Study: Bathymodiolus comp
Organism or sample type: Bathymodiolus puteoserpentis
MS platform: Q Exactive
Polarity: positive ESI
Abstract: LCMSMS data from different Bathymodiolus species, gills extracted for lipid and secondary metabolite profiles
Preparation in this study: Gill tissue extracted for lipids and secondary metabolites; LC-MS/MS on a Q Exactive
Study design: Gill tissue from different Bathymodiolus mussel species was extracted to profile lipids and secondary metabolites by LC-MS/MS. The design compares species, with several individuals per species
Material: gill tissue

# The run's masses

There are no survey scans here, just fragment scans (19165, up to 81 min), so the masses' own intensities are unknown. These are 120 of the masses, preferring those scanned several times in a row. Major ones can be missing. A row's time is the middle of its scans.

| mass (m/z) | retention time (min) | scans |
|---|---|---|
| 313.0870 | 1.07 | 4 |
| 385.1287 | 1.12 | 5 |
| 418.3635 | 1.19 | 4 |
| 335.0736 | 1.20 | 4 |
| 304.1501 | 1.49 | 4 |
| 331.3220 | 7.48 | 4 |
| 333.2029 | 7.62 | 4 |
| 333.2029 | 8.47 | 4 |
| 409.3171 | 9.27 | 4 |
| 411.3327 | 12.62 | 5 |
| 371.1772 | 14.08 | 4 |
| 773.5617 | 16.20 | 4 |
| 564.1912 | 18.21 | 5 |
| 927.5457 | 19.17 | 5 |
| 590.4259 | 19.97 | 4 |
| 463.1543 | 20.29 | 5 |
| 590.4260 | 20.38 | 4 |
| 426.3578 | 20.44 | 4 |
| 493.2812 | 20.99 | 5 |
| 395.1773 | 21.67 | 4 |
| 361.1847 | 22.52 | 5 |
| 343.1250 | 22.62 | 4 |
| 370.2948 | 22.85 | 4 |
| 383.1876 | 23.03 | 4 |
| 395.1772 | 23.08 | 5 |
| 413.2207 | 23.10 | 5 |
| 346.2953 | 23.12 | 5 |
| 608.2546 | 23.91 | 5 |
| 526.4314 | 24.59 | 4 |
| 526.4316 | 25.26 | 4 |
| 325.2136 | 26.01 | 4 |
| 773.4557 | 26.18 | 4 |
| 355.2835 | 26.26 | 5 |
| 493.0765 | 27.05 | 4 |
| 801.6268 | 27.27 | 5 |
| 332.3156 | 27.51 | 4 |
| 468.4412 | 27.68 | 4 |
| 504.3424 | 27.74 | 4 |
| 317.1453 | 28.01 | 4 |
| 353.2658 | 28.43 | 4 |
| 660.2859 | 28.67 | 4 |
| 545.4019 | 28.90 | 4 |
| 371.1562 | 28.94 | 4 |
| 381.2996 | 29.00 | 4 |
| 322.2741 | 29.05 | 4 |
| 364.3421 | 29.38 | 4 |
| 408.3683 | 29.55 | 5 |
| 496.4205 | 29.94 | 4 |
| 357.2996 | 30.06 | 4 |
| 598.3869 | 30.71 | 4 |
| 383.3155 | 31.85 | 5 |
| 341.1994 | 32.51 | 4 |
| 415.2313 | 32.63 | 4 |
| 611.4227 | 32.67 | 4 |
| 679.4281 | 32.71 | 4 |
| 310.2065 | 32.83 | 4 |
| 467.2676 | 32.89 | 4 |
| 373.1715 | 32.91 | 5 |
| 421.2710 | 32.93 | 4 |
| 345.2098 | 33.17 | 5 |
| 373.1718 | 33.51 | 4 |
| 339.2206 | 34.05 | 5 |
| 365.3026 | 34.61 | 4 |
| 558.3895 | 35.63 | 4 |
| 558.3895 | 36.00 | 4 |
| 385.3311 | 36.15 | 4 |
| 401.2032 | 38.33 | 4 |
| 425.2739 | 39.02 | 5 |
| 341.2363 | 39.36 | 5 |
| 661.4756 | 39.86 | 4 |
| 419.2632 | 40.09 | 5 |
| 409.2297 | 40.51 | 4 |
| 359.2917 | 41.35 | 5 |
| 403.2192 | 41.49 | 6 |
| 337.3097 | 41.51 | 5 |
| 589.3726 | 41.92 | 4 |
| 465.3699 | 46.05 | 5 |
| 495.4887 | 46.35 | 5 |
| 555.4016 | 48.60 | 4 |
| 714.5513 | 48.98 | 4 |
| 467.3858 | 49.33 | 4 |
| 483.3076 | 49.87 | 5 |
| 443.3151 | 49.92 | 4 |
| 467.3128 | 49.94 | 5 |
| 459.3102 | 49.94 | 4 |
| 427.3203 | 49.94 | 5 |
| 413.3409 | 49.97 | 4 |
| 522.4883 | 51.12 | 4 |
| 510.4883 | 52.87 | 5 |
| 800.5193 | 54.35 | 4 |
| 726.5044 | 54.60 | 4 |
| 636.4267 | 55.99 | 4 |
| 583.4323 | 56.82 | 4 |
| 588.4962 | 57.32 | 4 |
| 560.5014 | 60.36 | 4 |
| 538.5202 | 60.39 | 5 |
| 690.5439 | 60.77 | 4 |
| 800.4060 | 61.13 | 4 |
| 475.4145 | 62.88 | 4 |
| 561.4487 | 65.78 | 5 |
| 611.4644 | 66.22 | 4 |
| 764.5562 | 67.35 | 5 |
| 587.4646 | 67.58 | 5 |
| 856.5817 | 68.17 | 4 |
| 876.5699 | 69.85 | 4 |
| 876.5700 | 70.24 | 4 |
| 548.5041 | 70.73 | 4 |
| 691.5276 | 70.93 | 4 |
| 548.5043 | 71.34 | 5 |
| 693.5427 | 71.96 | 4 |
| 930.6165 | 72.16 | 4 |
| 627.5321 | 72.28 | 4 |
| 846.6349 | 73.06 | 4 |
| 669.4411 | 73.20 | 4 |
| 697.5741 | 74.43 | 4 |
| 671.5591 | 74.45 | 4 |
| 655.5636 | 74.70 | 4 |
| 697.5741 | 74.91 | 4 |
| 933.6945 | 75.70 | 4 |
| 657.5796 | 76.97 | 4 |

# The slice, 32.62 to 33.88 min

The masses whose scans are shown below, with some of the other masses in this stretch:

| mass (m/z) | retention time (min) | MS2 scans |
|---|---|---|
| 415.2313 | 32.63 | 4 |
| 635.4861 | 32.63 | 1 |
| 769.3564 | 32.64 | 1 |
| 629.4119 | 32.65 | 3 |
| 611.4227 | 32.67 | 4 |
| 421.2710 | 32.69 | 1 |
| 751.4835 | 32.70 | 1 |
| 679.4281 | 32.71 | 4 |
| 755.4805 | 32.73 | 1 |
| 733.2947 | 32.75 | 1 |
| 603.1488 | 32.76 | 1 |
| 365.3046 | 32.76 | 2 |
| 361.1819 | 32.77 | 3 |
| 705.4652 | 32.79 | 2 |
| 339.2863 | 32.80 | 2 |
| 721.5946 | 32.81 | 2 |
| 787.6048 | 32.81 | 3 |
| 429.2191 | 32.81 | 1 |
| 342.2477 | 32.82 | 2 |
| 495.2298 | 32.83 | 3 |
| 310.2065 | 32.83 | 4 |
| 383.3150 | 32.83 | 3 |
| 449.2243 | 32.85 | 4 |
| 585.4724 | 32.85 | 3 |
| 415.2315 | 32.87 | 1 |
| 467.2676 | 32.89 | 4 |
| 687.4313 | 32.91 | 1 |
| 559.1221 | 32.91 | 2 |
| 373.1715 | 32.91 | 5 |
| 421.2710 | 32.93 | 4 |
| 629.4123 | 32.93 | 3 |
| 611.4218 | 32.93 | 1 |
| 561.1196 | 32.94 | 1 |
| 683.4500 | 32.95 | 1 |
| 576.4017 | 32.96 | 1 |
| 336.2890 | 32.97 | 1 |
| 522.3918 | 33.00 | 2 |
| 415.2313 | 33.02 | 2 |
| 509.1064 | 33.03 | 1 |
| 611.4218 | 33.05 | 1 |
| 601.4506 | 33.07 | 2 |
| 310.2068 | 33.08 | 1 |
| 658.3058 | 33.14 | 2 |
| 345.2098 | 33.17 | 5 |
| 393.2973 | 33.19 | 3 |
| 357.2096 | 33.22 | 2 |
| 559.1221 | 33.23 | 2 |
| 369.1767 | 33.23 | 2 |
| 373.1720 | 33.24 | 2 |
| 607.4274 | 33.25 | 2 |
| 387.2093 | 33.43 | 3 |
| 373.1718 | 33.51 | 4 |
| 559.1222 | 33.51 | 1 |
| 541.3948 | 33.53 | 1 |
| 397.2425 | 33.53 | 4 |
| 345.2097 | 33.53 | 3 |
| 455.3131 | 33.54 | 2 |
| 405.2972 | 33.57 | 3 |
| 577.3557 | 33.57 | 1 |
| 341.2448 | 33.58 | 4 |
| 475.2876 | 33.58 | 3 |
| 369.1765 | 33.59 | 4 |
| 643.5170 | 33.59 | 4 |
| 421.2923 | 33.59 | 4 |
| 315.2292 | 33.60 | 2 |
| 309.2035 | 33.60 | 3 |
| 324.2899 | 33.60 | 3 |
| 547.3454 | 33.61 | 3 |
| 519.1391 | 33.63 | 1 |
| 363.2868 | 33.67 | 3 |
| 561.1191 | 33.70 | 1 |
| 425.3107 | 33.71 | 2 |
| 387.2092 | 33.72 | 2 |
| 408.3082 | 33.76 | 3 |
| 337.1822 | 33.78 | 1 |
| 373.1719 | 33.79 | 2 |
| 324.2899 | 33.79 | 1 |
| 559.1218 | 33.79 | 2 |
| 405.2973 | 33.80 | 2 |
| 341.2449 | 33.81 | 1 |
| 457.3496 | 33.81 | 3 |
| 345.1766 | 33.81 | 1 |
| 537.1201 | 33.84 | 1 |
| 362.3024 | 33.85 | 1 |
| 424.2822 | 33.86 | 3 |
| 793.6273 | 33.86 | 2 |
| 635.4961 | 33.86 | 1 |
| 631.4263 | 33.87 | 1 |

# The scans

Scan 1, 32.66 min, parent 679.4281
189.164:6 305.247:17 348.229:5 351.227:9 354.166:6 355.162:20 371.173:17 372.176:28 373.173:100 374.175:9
Formula candidates: C35H59N4O9+, score 0.10.

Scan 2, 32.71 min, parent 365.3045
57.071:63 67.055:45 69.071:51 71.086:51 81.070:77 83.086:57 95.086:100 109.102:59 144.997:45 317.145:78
Tentatively the lipid MG 20:2 (C23H42O4, [M+H-H2O]+).
Peak formulas, by exact mass: 109.102 C8H13+; 95.086 C7H11+; 83.086 C6H11+; 81.070 C6H9+; 71.086 C5H11+; 69.071 C5H9+; 67.055 C5H7+; 57.071 C4H9+

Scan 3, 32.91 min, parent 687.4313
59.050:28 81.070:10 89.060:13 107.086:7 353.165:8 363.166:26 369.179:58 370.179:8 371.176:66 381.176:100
By mass alone: 107.086 C8H11+, 89.060 C4H9O2+, 81.070 C6H9+.

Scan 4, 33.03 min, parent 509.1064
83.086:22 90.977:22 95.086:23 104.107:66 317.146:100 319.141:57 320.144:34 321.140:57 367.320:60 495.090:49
By mass alone: 104.107 C5H14NO+, 95.086 C7H11+, 83.086 C6H11+. Often a marker: 104.107 (choline); isomers are possible.

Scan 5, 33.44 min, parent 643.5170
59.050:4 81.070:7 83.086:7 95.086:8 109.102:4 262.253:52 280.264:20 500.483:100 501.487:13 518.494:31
[M+H]+ of C36H71N2O5P; a weak lead is CCCCCCCCCC=CCCC=CC(O)C(COP(=O)(O)CCN)NC(=O)CCCCCCCCCCCCCCC or something close to it.
Peak formulas, by exact mass: 518.494 C34H64NO2+; 500.483 C34H62NO+; 280.264 C18H34NO+; 95.086 C7H11+; 83.086 C6H11+; 81.070 C6H9+
Chance of each structure for C36H71N2O5P [M+H]+: CCCCCCCCCC=CCCC=CC(O)C(COP(=O)(O)CCN)NC(=O)CCCCCCCCCCCCCCC 0.38; not listed 0.62

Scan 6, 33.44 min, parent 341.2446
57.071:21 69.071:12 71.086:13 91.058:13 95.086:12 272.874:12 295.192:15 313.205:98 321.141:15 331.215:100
Ion formula C21H34NaO2+; adduct and structure open. This ion alone may not settle the call.

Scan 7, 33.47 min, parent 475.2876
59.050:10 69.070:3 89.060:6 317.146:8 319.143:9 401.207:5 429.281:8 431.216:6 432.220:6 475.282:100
By mass alone: 89.060 C4H9O2+, 69.070 C5H9+. Often a marker: 89.060 (polyethylene glycol unit); isomers are possible.

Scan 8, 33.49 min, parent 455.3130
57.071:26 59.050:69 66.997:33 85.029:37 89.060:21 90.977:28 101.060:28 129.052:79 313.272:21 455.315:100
By mass alone: 101.060 C5H9O2+, 89.060 C4H9O2+, 85.029 C4H5O2+. Often a marker: 89.060 (polyethylene glycol unit); isomers are possible.

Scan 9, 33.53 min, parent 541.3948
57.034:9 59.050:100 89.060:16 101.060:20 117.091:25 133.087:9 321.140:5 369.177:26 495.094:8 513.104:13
Tentatively PPG (9), CC(O)COC(C)COC(C)COC(C)COC(C)COC(C)COC(C)COC(C)COC(C)CO (C27H56O10, [M+H]+).
Peak formulas, by exact mass: 133.087 C6H13O3+; 117.091 C6H13O2+; 101.060 C5H9O2+; 89.060 C4H9O2+; 59.050 C3H7O+; 57.034 C3H5O+
Chance of each structure for C27H56O10 [M+H]+: PPG (9), CC(O)COC(C)COC(C)COC(C)COC(C)COC(C)COC(C)COC(C)COC(C)CO 0.60; not listed 0.40

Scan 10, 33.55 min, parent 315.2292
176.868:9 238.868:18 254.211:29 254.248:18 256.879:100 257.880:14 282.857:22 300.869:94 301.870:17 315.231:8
Ion formula C19H32NaO2+; adduct and structure open. This ion alone may not settle the call. Some main peaks are unassigned, so the spectrum may be mixed.

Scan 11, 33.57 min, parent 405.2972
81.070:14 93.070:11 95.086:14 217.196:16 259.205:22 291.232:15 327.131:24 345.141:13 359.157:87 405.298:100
By mass alone: 95.086 C7H11+, 93.070 C7H9+, 81.070 C6H9+.

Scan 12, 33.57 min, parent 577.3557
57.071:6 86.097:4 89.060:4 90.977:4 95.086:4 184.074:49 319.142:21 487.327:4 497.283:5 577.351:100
By mass alone: 95.086 C7H11+, 89.060 C4H9O2+, 86.097 C5H12N+.

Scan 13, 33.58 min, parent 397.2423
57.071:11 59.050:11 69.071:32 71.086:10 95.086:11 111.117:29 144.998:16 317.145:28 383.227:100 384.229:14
By mass alone: 111.117 C8H15+, 95.086 C7H11+, 71.086 C5H11+, 69.071 C5H9+.

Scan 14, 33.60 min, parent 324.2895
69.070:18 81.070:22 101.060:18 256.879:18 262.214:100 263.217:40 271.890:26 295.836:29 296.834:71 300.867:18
Best ion formula, uncertain: C20H38NO2+.

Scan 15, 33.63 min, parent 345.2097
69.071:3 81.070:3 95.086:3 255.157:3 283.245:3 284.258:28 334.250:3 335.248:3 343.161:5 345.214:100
By mass alone: 95.086 C7H11+, 81.070 C6H9+, 69.071 C5H9+.

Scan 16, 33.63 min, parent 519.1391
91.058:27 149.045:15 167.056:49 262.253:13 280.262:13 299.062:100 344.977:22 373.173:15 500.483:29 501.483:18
Reads as metal adduct ion. A better scan would help confirm this.

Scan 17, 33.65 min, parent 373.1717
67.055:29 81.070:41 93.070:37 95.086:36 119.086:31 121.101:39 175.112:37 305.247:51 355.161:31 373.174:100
By mass alone: 121.101 C9H13+, 119.086 C9H11+, 95.086 C7H11+, 93.070 C7H9+, 81.070 C6H9+, 67.055 C5H7+.

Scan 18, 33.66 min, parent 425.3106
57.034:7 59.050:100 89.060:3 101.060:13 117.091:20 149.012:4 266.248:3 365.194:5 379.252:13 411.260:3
[M+H]+ of C21H44O8, probably PPG (7), CC(O)COC(C)COC(C)COC(C)COC(C)COC(C)COC(C)CO. Class: Organooxygen compounds.
Peak formulas, by exact mass: 117.091 C6H13O2+; 101.060 C5H9O2+; 59.050 C3H7O+; 57.034 C3H5O+
Chance of each structure for C21H44O8 [M+H]+: PPG (7), CC(O)COC(C)COC(C)COC(C)COC(C)COC(C)COC(C)CO 0.70; not listed 0.30

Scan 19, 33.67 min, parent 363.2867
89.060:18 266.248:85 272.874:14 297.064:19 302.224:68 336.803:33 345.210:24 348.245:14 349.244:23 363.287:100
By mass alone: 89.060 C4H9O2+. Often a marker: 89.060 (polyethylene glycol unit); isomers are possible.

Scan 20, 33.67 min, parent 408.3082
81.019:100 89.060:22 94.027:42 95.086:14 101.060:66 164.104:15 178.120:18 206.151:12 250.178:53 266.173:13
By mass alone: 101.060 C5H9O2+, 95.086 C7H11+, 89.060 C4H9O2+. Often a marker: 89.060 (polyethylene glycol unit); isomers are possible.

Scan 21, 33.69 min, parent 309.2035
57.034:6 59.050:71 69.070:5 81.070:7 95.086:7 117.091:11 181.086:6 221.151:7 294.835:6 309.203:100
Ion C16H30NaO4+, likely [M+Na]+ of C16H30O4; structure open.
Peak formulas, by exact mass: 309.203 C16H30NaO4+ (precursor); 117.091 C6H13O2+; 95.086 C7H11+; 81.070 C6H9+; 69.070 C5H9+; 59.050 C3H7O+; 57.034 C3H5O+
Chance of each structure for C16H30O4 [M+Na]+: 3-butanoyloxydodecanoic acid, CCCCCCCCCC(CC(=O)O)OC(=O)CCC 0.16; CCCCCCCCCCC(OC(=O)CCC)C(=O)O (in silico) 0.03; not listed 0.81

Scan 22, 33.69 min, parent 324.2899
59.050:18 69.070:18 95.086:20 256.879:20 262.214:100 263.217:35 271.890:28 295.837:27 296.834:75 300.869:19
Best ion formula, uncertain: C20H38NO2+. Some main peaks are unassigned, so the spectrum may be mixed.

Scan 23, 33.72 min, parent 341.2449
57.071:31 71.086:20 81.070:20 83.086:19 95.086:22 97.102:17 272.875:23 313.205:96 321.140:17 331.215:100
By mass alone: 97.102 C7H13+, 95.086 C7H11+, 83.086 C6H11+, 81.070 C6H9+, 71.086 C5H11+.

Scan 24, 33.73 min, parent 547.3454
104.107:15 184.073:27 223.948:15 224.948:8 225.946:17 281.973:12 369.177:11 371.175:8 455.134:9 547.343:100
By mass alone: 104.107 C5H14NO+. Often a marker: 104.107 (choline); isomers are possible.

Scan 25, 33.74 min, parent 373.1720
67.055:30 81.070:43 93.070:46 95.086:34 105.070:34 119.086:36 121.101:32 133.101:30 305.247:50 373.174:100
By mass alone: 121.101 C9H13+, 119.086 C9H11+, 105.070 C8H9+, 95.086 C7H11+, 93.070 C7H9+, 81.070 C6H9+, 67.055 C5H7+.

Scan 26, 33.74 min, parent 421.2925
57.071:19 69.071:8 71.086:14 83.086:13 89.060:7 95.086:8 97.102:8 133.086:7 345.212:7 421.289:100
By mass alone: 133.086 C6H13O3+, 97.102 C7H13+, 95.086 C7H11+, 89.060 C4H9O2+, 83.086 C6H11+, 71.086 C5H11+, 69.071 C5H9+. Often a marker: 133.086 (polyethylene glycol unit), 89.060 (polyethylene glycol unit); isomers are possible.

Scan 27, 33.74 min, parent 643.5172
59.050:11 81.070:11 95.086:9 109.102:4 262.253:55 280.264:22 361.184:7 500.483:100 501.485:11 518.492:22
[M+H]+ of C36H71N2O5P; a weak lead is CCCCCCCCCC=CCCC=CC(O)C(COP(=O)(O)CCN)NC(=O)CCCCCCCCCCCCCCC or something close to it.
Peak formulas, by exact mass: 500.483 C34H62NO+; 280.264 C18H34NO+; 262.253 C18H32N+; 95.086 C7H11+; 81.070 C6H9+; 59.050 C3H7O+
Chance of each structure for C36H71N2O5P [M+H]+: CCCCCCCCCC=CCCC=CC(O)C(COP(=O)(O)CCN)NC(=O)CCCCCCCCCCCCCCC 0.38; not listed 0.62

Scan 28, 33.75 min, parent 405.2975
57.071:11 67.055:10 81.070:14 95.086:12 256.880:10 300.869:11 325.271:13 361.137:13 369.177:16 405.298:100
By mass alone: 95.086 C7H11+, 81.070 C6H9+, 67.055 C5H7+.

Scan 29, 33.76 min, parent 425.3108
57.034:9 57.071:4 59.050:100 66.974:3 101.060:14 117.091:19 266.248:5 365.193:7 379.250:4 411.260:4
[M+H]+ of C21H44O8, probably PPG (7), CC(O)COC(C)COC(C)COC(C)COC(C)COC(C)COC(C)CO.
Peak formulas, by exact mass: 117.091 C6H13O2+; 101.060 C5H9O2+; 59.050 C3H7O+; 57.071 C4H9+; 57.034 C3H5O+
Chance of each structure for C21H44O8 [M+H]+: PPG (7), CC(O)COC(C)COC(C)COC(C)COC(C)COC(C)COC(C)CO 0.71; not listed 0.29

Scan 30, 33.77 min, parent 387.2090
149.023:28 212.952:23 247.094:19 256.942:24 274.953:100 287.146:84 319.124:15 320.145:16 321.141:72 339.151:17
By mass alone: 149.023 C8H5O3+. Often a marker: 149.023 (phthalate); isomers are possible.

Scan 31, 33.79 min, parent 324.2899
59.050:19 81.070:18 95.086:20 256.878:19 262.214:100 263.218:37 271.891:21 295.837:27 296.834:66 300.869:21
Best ion formula, uncertain: C20H38NO2+.

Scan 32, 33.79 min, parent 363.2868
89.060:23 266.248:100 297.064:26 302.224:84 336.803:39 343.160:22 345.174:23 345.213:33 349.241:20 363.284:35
Best ion formula, uncertain: C21H40NaO3+. May be an in-source fragment. Some main peaks are unassigned, so the spectrum may be mixed.

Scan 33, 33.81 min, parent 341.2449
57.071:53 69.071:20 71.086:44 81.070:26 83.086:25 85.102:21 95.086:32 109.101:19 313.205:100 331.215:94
By mass alone: 109.101 C8H13+, 95.086 C7H11+, 85.102 C6H13+, 83.086 C6H11+, 81.070 C6H9+, 71.086 C5H11+.

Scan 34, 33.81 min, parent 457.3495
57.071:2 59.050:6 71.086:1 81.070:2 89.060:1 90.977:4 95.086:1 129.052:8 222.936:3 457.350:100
Best ion formula, uncertain: C24H50NaO6+. A better scan would help confirm this.
Peak formulas, by exact mass: 457.350 C24H50NaO6+ (precursor); 129.052 C4H10NaO3+; 95.086 C7H11+; 81.070 C6H9+; 71.086 C5H11+; 59.050 C3H7O+; 57.071 C4H9+

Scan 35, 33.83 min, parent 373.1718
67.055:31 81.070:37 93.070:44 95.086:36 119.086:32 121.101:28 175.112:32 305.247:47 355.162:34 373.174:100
Precursor loses H2O to 355.162. By mass alone: 121.101 C9H13+, 119.086 C9H11+, 95.086 C7H11+, 93.070 C7H9+, 81.070 C6H9+, 67.055 C5H7+.

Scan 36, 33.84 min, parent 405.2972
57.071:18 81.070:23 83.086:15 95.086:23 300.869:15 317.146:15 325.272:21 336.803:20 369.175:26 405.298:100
By mass alone: 95.086 C7H11+, 83.086 C6H11+, 81.070 C6H9+, 57.071 C4H9+.

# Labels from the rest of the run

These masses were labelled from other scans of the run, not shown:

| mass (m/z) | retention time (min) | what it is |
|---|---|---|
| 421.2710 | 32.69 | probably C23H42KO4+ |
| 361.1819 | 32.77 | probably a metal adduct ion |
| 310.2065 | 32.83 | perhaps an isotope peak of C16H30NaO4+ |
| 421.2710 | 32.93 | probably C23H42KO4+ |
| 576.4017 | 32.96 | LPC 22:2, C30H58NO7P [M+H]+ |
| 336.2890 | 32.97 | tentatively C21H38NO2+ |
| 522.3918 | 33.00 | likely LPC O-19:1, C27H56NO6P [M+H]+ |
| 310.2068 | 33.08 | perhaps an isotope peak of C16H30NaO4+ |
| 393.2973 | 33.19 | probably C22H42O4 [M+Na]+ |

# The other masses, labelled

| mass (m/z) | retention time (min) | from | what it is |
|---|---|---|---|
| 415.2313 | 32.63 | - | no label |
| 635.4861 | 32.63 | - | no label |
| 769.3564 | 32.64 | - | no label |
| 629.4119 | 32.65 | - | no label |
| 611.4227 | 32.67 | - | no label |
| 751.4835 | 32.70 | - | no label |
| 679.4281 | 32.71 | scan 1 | no label |
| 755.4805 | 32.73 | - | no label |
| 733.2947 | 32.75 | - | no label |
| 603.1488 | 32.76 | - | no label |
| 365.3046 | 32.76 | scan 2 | tentatively MG 20:2, C23H42O4 [M+H-H2O]+ |
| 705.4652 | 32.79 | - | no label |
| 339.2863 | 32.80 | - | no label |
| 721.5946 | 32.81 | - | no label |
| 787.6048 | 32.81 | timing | probably [2M+Na]+ of the molecule that gives 365.3046 (tentatively MG 20:2) |
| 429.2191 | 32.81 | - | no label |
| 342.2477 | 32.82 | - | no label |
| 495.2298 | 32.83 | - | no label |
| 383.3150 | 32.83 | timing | probably [M+H]+ of the molecule that gives 365.3046 (tentatively MG 20:2) |
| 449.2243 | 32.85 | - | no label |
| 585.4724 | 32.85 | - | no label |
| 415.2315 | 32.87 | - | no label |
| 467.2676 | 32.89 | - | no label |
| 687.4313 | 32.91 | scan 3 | no label |
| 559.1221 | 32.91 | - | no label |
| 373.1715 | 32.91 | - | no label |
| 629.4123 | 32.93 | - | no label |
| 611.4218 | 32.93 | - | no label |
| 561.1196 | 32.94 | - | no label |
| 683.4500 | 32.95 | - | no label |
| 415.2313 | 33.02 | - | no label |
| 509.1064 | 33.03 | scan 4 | no label |
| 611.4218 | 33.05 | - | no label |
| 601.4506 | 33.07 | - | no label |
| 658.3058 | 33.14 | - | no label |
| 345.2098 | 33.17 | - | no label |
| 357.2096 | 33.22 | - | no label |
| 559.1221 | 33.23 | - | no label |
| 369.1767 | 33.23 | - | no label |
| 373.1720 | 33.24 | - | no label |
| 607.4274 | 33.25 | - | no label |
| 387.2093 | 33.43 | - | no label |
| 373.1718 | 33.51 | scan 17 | no label |
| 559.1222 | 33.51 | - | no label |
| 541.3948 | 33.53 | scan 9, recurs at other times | tentatively PPG (9), C27H56O10 [M+H]+, usually a lab contaminant (perhaps background, or a peak's tail) |
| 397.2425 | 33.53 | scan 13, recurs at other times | no label (perhaps background, or a peak's tail) |
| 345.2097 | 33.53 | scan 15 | no label |
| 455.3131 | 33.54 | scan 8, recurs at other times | no label (perhaps background, or a peak's tail) |
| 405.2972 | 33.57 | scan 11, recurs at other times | no label (perhaps background, or a peak's tail) |
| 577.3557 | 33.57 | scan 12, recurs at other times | no label (perhaps background, or a peak's tail) |
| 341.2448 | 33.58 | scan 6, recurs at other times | probably C21H34NaO2+ (perhaps background, or a peak's tail) |
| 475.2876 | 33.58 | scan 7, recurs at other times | no label (perhaps background, or a peak's tail) |
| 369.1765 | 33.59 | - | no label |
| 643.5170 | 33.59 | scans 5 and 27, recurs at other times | tentatively CCCCCCCCCC=CCCC=CC(O)C(COP(=O)(O)CCN)NC(=O)CCCCCCCCCCCCCCC or an isomer, C36H71N2O5P [M+H]+ (perhaps background, or a peak's tail) |
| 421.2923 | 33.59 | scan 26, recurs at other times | no label (perhaps background, or a peak's tail) |
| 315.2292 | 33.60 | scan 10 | probably C19H32NaO2+ (the spectrum may be mixed) |
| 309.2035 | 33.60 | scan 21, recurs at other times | probably C16H30O4 [M+Na]+ (perhaps background, or a peak's tail) |
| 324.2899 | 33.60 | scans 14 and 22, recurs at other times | tentatively C20H38NO2+ (perhaps background, or a peak's tail) |
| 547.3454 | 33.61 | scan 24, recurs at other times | no label (perhaps background, or a peak's tail) |
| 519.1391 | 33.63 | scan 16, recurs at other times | probably a metal adduct ion (perhaps background, or a peak's tail) |
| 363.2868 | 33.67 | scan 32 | tentatively C21H40NaO3+ (the spectrum may be mixed) |
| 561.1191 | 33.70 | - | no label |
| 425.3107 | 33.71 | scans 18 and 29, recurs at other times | likely PPG (7), C21H44O8 [M+H]+, usually a lab contaminant (perhaps background, or a peak's tail) |
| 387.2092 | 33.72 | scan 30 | no label |
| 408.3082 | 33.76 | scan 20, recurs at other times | no label (perhaps background, or a peak's tail) |
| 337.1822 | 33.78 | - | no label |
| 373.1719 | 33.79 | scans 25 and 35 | no label |
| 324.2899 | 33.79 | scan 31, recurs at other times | tentatively C20H38NO2+ (perhaps background, or a peak's tail) |
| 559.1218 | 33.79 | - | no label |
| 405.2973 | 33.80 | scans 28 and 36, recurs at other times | no label (perhaps background, or a peak's tail) |
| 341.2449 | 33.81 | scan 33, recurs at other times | no label (perhaps background, or a peak's tail) |
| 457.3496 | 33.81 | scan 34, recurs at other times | tentatively C24H50NaO6+ (perhaps background, or a peak's tail) |
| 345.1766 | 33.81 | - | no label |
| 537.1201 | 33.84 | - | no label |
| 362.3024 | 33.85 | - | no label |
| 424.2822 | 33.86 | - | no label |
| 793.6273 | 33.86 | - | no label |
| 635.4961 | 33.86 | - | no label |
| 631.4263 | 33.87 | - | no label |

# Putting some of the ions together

- At 32.76 min, 3 masses probably come from one molecule, tentatively MG 20:2 (C23H42O4): 365.3046 [M+H-H2O]+, 383.3150 [M+H]+ and 787.6048 [2M+Na]+.